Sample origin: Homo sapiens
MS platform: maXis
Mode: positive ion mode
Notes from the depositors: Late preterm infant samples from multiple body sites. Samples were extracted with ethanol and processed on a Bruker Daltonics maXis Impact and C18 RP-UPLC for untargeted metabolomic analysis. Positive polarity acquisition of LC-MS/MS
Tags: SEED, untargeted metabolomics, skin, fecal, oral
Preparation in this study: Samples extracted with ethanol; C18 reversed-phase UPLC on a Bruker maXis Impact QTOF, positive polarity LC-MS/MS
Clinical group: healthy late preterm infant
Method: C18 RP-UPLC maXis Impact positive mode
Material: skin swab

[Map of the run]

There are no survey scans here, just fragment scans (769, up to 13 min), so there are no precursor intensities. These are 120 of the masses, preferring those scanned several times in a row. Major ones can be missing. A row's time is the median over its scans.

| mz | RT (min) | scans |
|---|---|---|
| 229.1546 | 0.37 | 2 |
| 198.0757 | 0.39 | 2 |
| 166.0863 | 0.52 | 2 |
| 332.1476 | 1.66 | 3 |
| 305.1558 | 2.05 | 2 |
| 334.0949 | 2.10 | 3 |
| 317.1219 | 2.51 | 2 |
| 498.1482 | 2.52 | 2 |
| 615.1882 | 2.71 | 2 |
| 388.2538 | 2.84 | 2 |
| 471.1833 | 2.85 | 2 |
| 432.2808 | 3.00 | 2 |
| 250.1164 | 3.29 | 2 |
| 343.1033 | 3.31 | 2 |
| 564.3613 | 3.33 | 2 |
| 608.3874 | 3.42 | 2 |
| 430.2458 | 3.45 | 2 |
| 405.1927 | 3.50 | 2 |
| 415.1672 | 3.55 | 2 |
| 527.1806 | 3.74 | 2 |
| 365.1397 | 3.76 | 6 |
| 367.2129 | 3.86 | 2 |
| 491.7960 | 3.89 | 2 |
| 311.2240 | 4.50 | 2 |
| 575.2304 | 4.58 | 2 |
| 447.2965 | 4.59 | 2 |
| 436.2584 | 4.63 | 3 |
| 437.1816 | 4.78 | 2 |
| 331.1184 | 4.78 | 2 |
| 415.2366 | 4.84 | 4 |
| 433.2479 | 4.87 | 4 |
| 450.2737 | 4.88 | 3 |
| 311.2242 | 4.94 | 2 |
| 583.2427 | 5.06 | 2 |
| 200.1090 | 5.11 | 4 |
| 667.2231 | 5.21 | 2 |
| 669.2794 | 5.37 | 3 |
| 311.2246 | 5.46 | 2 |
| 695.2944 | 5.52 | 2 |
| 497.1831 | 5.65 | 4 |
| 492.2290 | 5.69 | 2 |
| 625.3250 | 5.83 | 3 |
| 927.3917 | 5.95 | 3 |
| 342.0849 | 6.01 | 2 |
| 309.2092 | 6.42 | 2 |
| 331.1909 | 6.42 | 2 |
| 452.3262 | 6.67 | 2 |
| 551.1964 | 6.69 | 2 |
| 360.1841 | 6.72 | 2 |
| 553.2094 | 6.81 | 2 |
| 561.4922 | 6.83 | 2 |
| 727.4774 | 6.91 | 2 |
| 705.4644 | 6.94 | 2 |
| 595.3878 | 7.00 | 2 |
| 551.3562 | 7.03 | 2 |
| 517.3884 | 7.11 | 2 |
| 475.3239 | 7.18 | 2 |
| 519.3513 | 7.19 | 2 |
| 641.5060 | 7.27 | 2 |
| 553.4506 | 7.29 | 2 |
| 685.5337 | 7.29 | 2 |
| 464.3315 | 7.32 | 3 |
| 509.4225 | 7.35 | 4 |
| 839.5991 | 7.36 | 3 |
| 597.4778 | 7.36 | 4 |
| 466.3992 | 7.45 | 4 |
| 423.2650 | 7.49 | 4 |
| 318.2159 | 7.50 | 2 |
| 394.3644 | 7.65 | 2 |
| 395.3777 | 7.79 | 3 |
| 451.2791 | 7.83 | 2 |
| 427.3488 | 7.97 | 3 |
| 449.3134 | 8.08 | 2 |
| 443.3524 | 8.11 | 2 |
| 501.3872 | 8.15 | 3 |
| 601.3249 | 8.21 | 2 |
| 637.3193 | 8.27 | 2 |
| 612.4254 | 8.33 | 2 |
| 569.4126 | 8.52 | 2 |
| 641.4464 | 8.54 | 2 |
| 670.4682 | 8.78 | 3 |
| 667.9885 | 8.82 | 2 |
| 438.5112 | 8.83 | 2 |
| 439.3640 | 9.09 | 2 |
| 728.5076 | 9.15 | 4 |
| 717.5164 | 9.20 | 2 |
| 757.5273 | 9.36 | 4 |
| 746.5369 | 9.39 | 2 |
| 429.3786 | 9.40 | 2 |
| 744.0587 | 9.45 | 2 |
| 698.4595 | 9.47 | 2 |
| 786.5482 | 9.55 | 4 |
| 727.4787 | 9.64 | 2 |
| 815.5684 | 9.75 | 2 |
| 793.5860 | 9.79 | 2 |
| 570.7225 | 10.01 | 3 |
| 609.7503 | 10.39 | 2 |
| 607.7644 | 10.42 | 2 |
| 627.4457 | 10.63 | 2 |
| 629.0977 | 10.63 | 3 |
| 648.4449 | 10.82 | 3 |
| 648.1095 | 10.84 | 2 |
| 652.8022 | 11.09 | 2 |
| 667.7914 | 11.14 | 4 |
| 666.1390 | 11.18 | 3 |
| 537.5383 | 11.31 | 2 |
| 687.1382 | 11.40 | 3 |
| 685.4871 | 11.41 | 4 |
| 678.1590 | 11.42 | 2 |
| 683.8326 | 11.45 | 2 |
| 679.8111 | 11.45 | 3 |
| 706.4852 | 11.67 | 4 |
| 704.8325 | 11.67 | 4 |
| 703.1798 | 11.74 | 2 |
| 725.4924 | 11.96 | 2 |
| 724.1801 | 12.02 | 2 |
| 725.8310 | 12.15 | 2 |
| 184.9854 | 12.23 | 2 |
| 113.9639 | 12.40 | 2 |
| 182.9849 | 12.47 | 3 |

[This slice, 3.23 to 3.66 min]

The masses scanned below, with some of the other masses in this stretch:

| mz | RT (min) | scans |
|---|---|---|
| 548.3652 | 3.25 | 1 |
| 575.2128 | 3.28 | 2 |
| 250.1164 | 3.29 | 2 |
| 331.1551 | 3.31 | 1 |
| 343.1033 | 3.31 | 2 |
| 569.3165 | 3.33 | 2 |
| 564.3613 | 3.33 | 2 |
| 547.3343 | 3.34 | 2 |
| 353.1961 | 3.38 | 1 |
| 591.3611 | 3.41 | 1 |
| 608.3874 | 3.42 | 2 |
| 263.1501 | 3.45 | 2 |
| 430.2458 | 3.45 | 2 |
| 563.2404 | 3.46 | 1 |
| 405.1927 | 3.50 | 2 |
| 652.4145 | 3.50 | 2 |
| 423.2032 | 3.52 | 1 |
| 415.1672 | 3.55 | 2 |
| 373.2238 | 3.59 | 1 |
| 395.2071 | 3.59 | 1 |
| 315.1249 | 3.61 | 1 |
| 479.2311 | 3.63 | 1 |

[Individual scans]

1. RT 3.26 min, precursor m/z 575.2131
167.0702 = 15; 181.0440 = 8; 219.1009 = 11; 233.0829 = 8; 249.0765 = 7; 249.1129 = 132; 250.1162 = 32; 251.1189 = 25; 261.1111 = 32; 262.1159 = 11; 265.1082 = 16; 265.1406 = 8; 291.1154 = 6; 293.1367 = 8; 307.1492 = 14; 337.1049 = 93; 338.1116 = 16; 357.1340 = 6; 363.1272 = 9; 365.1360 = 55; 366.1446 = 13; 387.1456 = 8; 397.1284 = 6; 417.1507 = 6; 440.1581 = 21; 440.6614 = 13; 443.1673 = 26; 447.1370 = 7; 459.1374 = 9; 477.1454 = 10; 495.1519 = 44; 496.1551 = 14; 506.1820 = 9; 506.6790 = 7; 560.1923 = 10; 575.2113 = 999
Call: [M+Na]+ of C27H36O12; probably Lyoniside, COc1cc(C2c3c(cc(OC)c(O)c3OC)CC(CO)C2COC2OCC(O)C(O)C2O)cc(OC)c1O or a near isomer. Estimated probability 0.87.
Fragment ions: 575.2113 C27H36NaO12+ (precursor); 443.1673 C22H28NaO8+; 365.1360 C20H22NaO5+; 337.1049 C18H18NaO5+; 265.1082 C14H17O5+; 249.1129 C14H17O4+; 249.0765 C13H13O5+; 233.0829 C13H13O4+; 167.0702 C9H11O3+
Ranked candidates for C27H36O12 [M+Na]+: Lyoniside, COc1cc(C2c3c(cc(OC)c(O)c3OC)CC(CO)C2COC2OCC(O)C(O)C2O)cc(OC)c1O 0.42; other 0.58

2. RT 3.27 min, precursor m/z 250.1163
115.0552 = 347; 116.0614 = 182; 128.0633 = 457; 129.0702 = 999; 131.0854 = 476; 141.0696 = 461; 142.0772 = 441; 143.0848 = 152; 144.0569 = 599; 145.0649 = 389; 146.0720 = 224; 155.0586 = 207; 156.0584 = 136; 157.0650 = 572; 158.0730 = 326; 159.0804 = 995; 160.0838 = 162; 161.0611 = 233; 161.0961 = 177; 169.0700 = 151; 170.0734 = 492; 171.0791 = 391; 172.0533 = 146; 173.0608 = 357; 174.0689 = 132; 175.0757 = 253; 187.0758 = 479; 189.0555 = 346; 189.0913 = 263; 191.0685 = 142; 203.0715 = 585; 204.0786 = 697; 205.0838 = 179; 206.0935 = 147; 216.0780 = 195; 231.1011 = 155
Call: The ion is C14H17O4+. The selected precursor is its M+1 isotope peak. Estimated probability 0.96.

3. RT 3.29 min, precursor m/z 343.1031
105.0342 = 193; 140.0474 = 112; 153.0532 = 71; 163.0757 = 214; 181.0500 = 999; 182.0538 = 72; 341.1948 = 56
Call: [M+H-H2O]+ of C15H20O10; a weak lead is COc1cc(C(=O)OCC2OC(O)C(O)C(O)C2O)cc(OC)c1O or something close to it. Estimated probability 0.51.
Fragment ions: 181.0500 C9H9O4+; 163.0757 C10H11O2+; 153.0532 C8H9O3+; 105.0342 C7H5O+
Ranked candidates for C15H20O10 [M+H-H2O]+: COc1cc(C(=O)OCC2OC(O)C(O)C(O)C2O)cc(OC)c1O 0.30; Benzoic acid + 1O, 2MeO, O-Hex, COc1cc(C(=O)OC2OC(CO)C(O)C(O)C2O)cc(OC)c1O 0.08; COc1cc(C(=O)OC2C(O)OC(CO)C(O)C2O)cc(OC)c1O 0.05; COc1cc(C(=O)OC2C(O)C(O)OC(CO)C2O)cc(OC)c1O (in silico) 0.04; other 0.53

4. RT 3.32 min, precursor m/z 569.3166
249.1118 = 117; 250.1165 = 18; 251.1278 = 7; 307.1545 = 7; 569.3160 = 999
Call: [M+Na]+ of C24H50O13, probably dodecaethylene glycol, OCCOCCOCCOCCOCCOCCOCCOCCOCCOCCOCCOCCO. This ion alone may not settle the call. Estimated probability 0.75.

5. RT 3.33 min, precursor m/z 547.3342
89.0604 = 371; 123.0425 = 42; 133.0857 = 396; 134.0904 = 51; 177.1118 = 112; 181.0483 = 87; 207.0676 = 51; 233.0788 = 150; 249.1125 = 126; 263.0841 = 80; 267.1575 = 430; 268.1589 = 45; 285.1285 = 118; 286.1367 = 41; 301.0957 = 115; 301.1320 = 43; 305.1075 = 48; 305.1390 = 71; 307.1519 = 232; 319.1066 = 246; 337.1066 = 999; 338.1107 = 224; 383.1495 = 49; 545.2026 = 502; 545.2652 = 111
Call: Elutes with scan 4, and the two masses fit one molecule, C24H50O13, as [M+Na]+ there and [M+H]+ here. That would make the ion C24H51O13+.

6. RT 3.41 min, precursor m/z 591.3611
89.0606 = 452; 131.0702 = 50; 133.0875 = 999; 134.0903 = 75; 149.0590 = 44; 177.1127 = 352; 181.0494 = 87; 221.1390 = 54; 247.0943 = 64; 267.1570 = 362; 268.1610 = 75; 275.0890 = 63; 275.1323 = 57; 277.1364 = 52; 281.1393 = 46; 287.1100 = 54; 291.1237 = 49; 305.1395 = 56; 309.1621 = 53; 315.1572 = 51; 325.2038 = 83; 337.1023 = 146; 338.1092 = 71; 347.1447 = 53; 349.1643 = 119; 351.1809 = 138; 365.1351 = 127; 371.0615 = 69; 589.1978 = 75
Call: [M+H]+ of C26H54O14, probably HO-PEG13-OH, OCCOCCOCCOCCOCCOCCOCCOCCOCCOCCOCCOCCOCCO. Estimated probability 0.74.
Fragment ions: 325.2038 C18H29O5+; 315.1572 C19H23O4+; 309.1621 C24H21+; 305.1395 C17H21O5+; 291.1237 C16H19O5+; 287.1100 C13H19O7+; 281.1393 C15H21O5+; 275.0890 C15H15O5+; 267.1570 C15H23O4+; 247.0943 C14H15O4+; 221.1390 C10H21O5+ (*CCOCCOCCOCCOCCO); 181.0494 C9H9O4+; 177.1127 C8H17O4+ (*CCOCCOCCOCCO); 149.0590 C9H9O2+; 133.0875 C6H13O3+ (*CCOCCOCCO); 131.0702 C6H11O3+; 89.0606 C4H9O2+ (*CCOCCO)
Ranked candidates for C26H54O14 [M+H]+: HO-PEG13-OH, OCCOCCOCCOCCOCCOCCOCCOCCOCCOCCOCCOCCOCCO 0.74; other 0.26

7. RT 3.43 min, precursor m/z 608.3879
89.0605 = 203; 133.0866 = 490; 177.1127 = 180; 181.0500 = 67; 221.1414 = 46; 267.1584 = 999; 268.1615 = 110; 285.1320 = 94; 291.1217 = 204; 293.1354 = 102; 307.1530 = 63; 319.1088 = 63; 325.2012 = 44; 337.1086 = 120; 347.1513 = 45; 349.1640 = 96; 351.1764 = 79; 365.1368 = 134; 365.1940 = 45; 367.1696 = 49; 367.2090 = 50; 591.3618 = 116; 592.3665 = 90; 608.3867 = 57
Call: Comes out with scan 6, and together they fit one molecule, C26H54O14, as [M+H]+ there and [M+NH4]+ here. [M+NH4]+ of C26H54O14; best candidate, uncertain: HO-PEG13-OH, OCCOCCOCCOCCOCCOCCOCCOCCOCCOCCOCCOCCOCCO. Estimated probability 0.66.
Fragment ions: 608.3867 C26H58NO14+ (precursor); 591.3618 C26H55O14+; 347.1513 C12H27O11+; 325.2012 C18H29O5+; 307.1530 C17H23O5+; 293.1354 C16H21O5+; 291.1217 C16H19O5+; 285.1320 C14H21O6+; 267.1584 C15H23O4+; 181.0500 C9H9O4+; 177.1127 C8H17O4+; 133.0866 C6H13O3+; 89.0605 C4H9O2+
Ranked candidates for C26H54O14 [M+NH4]+: HO-PEG13-OH, OCCOCCOCCOCCOCCOCCOCCOCCOCCOCCOCCOCCOCCO 0.66; other 0.34

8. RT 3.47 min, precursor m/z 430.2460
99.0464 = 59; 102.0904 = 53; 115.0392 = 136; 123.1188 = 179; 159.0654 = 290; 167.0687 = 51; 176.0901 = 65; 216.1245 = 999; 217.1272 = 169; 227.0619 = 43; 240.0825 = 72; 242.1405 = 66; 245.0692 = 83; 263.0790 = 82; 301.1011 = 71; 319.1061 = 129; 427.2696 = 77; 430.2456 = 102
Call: [M+H]+ of C21H35NO8, probably COC(=O)CCC(=O)OCCN1C(C)(C)CC(OC(=O)CCC(=O)OC)CC1(C)C. This scan alone may not settle the call. Estimated probability 0.73.
Fragment ions: 430.2456 C21H36NO8+ (precursor); 242.1405 C12H20NO4+; 216.1245 C10H18NO4+; 176.0901 C7H14NO4+; 167.0687 C9H11O3+; 159.0654 C7H11O4+ (*CCOC(=O)CCC(=O)OC); 115.0392 C5H7O3+ (*C(=O)CCC(=O)OC); 102.0904 C5H12NO+
Ranked candidates for C21H35NO8 [M+H]+: COC(=O)CCC(=O)OCCN1C(C)(C)CC(OC(=O)CCC(=O)OC)CC1(C)C 0.73; other 0.27

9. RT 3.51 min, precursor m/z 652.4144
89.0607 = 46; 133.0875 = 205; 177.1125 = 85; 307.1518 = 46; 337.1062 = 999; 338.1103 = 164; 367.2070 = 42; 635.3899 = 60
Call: Tentative composition C28H62NO15+.

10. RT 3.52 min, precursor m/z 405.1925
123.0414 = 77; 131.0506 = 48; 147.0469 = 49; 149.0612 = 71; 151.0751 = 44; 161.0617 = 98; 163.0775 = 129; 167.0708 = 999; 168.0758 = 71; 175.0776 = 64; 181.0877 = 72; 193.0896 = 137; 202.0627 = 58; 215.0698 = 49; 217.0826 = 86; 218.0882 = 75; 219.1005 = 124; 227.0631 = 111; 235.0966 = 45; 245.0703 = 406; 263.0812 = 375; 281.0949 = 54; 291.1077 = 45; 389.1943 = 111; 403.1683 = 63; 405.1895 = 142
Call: Tentative composition C22H29O7+.

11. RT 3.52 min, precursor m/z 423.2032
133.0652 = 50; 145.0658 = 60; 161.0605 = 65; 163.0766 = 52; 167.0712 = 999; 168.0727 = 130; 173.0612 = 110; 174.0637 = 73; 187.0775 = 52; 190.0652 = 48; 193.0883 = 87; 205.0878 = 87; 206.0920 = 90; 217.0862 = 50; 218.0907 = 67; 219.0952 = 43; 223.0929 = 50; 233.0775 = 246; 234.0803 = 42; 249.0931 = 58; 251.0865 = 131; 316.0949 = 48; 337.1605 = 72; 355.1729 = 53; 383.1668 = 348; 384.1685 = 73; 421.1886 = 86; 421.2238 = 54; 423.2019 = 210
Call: [M+H]+ of C22H30O8; best candidate, uncertain: 5,5'-Dimethoxysecoisolariciresinol, COc1cc(CC(CO)C(CO)Cc2cc(OC)c(O)c(OC)c2)cc(OC)c1O. This scan alone may not settle the call. Estimated probability 0.53.
Fragment ions: 423.2019 C22H31O8+ (precursor); 383.1668 C19H27O8+; 355.1729 C18H27O7+; 337.1605 C18H25O6+; 217.0862 C13H13O3+; 205.0878 C12H13O3+; 173.0612 C11H9O2+; 167.0712 C9H11O3+; 163.0766 C10H11O2+; 161.0605 C10H9O2+; 145.0658 C10H9O+; 133.0652 C9H9O+
Ranked candidates for C22H30O8 [M+H]+: 5,5'-Dimethoxysecoisolariciresinol, COc1cc(CC(CO)C(CO)Cc2cc(OC)c(O)c(OC)c2)cc(OC)c1O 0.53; COc1cc(CC(O)C(O)CC(O)CCc2cc(OC)c(O)c(OC)c2)ccc1O 0.03; other 0.44

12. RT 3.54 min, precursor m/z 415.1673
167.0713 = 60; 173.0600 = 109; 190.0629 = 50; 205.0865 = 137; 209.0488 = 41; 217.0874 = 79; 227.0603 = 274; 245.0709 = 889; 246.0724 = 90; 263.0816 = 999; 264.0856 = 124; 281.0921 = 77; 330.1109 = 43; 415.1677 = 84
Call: Likely metal adduct ion. Estimated probability 0.81.

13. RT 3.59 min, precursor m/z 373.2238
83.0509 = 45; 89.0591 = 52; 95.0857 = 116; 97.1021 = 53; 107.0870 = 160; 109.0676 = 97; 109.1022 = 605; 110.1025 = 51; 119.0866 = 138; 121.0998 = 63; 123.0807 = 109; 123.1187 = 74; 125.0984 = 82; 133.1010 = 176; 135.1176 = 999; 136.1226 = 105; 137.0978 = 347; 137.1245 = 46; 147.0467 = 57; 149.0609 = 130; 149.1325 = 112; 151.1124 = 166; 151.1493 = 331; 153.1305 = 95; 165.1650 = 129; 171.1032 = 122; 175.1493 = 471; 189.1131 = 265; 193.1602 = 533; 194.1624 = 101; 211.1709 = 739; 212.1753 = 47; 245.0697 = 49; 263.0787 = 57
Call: Likely formula C19H32O7 ([M+H]+, ion C19H33O7+). Estimated probability 0.95.
Fragment ions: 211.1709 C13H23O2+; 193.1602 C13H21O+; 189.1131 C9H17O4+; 175.1493 C13H19+; 171.1032 C9H15O3+; 165.1650 C12H21+; 151.1493 C11H19+; 151.1124 C10H15O+; 149.1325 C11H17+; 149.0609 C9H9O2+; 135.1176 C10H15+; 133.1010 C10H13+; 123.0807 C8H11O+; 121.0998 C9H13+; 119.0866 C9H11+; 109.1022 C8H13+; 107.0870 C8H11+; 97.1021 C7H13+; 95.0857 C7H11+; 89.0591 C4H9O2+
Ranked candidates for C19H32O7 [M+H]+: CC1=CC(=O)CC(C)(C)C1CCC(C)OC1OC(CO)C(O)C(O)C1O 0.12; other 0.88

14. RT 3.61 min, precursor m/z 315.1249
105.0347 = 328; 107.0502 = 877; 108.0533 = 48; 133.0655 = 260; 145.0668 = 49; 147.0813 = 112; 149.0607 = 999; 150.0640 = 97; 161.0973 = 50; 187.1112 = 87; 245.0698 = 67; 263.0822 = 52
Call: [M+H]+ of C18H18O5, probably Diethylene glycol dibenzoate, O=C(OCCOCCOC(=O)c1ccccc1)c1ccccc1. Estimated probability 0.89.
Fragment ions: 187.1112 C13H15O+; 161.0973 C11H13O+; 149.0607 C9H9O2+ (*CCOC(=O)c1ccccc1); 147.0813 C10H11O+; 133.0655 C9H9O+; 107.0502 C7H7O+ (*C(=O)c1ccccc1); 105.0347 C7H5O+ benzoyl
Ranked candidates for C18H18O5 [M+H]+: Diethylene glycol dibenzoate, O=C(OCCOCCOC(=O)c1ccccc1)c1ccccc1 0.89; other 0.11

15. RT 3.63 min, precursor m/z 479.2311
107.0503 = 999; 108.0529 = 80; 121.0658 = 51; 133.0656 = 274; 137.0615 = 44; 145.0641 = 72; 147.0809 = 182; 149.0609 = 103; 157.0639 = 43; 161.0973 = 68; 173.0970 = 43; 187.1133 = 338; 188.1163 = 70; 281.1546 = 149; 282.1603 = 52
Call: [M+H]+ of C25H34O9; a weak lead is OCC1OC(OC(CCc2ccc(O)cc2)CC(O)CCc2ccc(O)cc2)C(O)C(O)C1O or something close to it. Estimated probability 0.59.
Fragment ions: 281.1546 C19H21O2+; 187.1133 C13H15O+; 173.0970 C12H13O+; 161.0973 C11H13O+; 157.0639 C11H9O+; 149.0609 C9H9O2+; 147.0809 C10H11O+; 145.0641 C10H9O+; 133.0656 C9H9O+; 121.0658 C8H9O+; 107.0503 C7H7O+

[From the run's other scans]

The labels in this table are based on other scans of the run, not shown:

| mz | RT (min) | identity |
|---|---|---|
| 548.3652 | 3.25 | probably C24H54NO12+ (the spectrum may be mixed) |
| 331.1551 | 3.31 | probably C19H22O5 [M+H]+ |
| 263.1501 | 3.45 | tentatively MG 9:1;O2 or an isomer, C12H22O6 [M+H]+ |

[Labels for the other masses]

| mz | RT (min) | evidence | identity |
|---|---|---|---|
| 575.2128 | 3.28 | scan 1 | likely Lyoniside or an isomer, C27H36O12 [M+Na]+ |
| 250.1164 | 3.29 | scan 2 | perhaps an isotope peak of C14H17O4+ |
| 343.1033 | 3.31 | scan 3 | tentatively COc1cc(C(=O)OCC2OC(O)C(O)C(O)C2O)cc(OC)c1O or an isomer, C15H20O10 [M+H-H2O]+ |
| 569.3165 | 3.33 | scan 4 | likely dodecaethylene glycol, C24H50O13 [M+Na]+, usually a lab contaminant |
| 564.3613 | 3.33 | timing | probably [M+NH4]+ of the molecule that gives 569.3165 (likely dodecaethylene glycol), usually a lab contaminant |
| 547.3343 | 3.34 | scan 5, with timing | probably [M+H]+ of the molecule that gives 569.3165 (likely dodecaethylene glycol), usually a lab contaminant |
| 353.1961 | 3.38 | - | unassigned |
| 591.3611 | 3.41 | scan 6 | likely HO-PEG13-OH, C26H54O14 [M+H]+, usually a lab contaminant |
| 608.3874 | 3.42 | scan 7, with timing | probably [M+NH4]+ of the molecule that gives 591.3611 (likely HO-PEG13-OH), usually a lab contaminant |
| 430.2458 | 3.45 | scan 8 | likely COC(=O)CCC(=O)OCCN1C(C)(C)CC(OC(=O)CCC(=O)OC)CC1(C)C, C21H35NO8 [M+H]+, usually a lab contaminant |
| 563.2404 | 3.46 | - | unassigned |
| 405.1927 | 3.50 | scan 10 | tentatively C22H29O7+ |
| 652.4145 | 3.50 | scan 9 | tentatively C28H62NO15+ |
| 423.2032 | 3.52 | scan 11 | tentatively 5,5'-Dimethoxysecoisolariciresinol, C22H30O8 [M+H]+ |
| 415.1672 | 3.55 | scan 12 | probably a metal adduct ion |
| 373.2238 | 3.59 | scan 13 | probably C19H32O7 [M+H]+ |
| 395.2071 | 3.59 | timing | probably [M+Na]+ of the molecule that gives 373.2238 (C19H32O7) |
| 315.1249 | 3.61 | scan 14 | likely Diethylene glycol dibenzoate, C18H18O5 [M+H]+, usually a lab contaminant |
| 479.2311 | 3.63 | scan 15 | tentatively OCC1OC(OC(CCc2ccc(O)cc2)CC(O)CCc2ccc(O)cc2)C(O)C(O)C1O or an isomer, C25H34O9 [M+H]+ |

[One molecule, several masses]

- At 3.33 min, 3 masses probably come from one molecule, likely dodecaethylene glycol (C24H50O13), usually a lab contaminant: 569.3165 [M+Na]+, 547.3343 [M+H]+ and 564.3613 [M+NH4]+.
- At 3.41 min, 2 masses probably come from one molecule, likely HO-PEG13-OH (C26H54O14), usually a lab contaminant: 591.3611 [M+H]+ and 608.3874 [M+NH4]+.
- At 3.59 min, 2 masses probably come from one molecule, C19H32O7: 373.2238 [M+H]+ and 395.2071 [M+Na]+.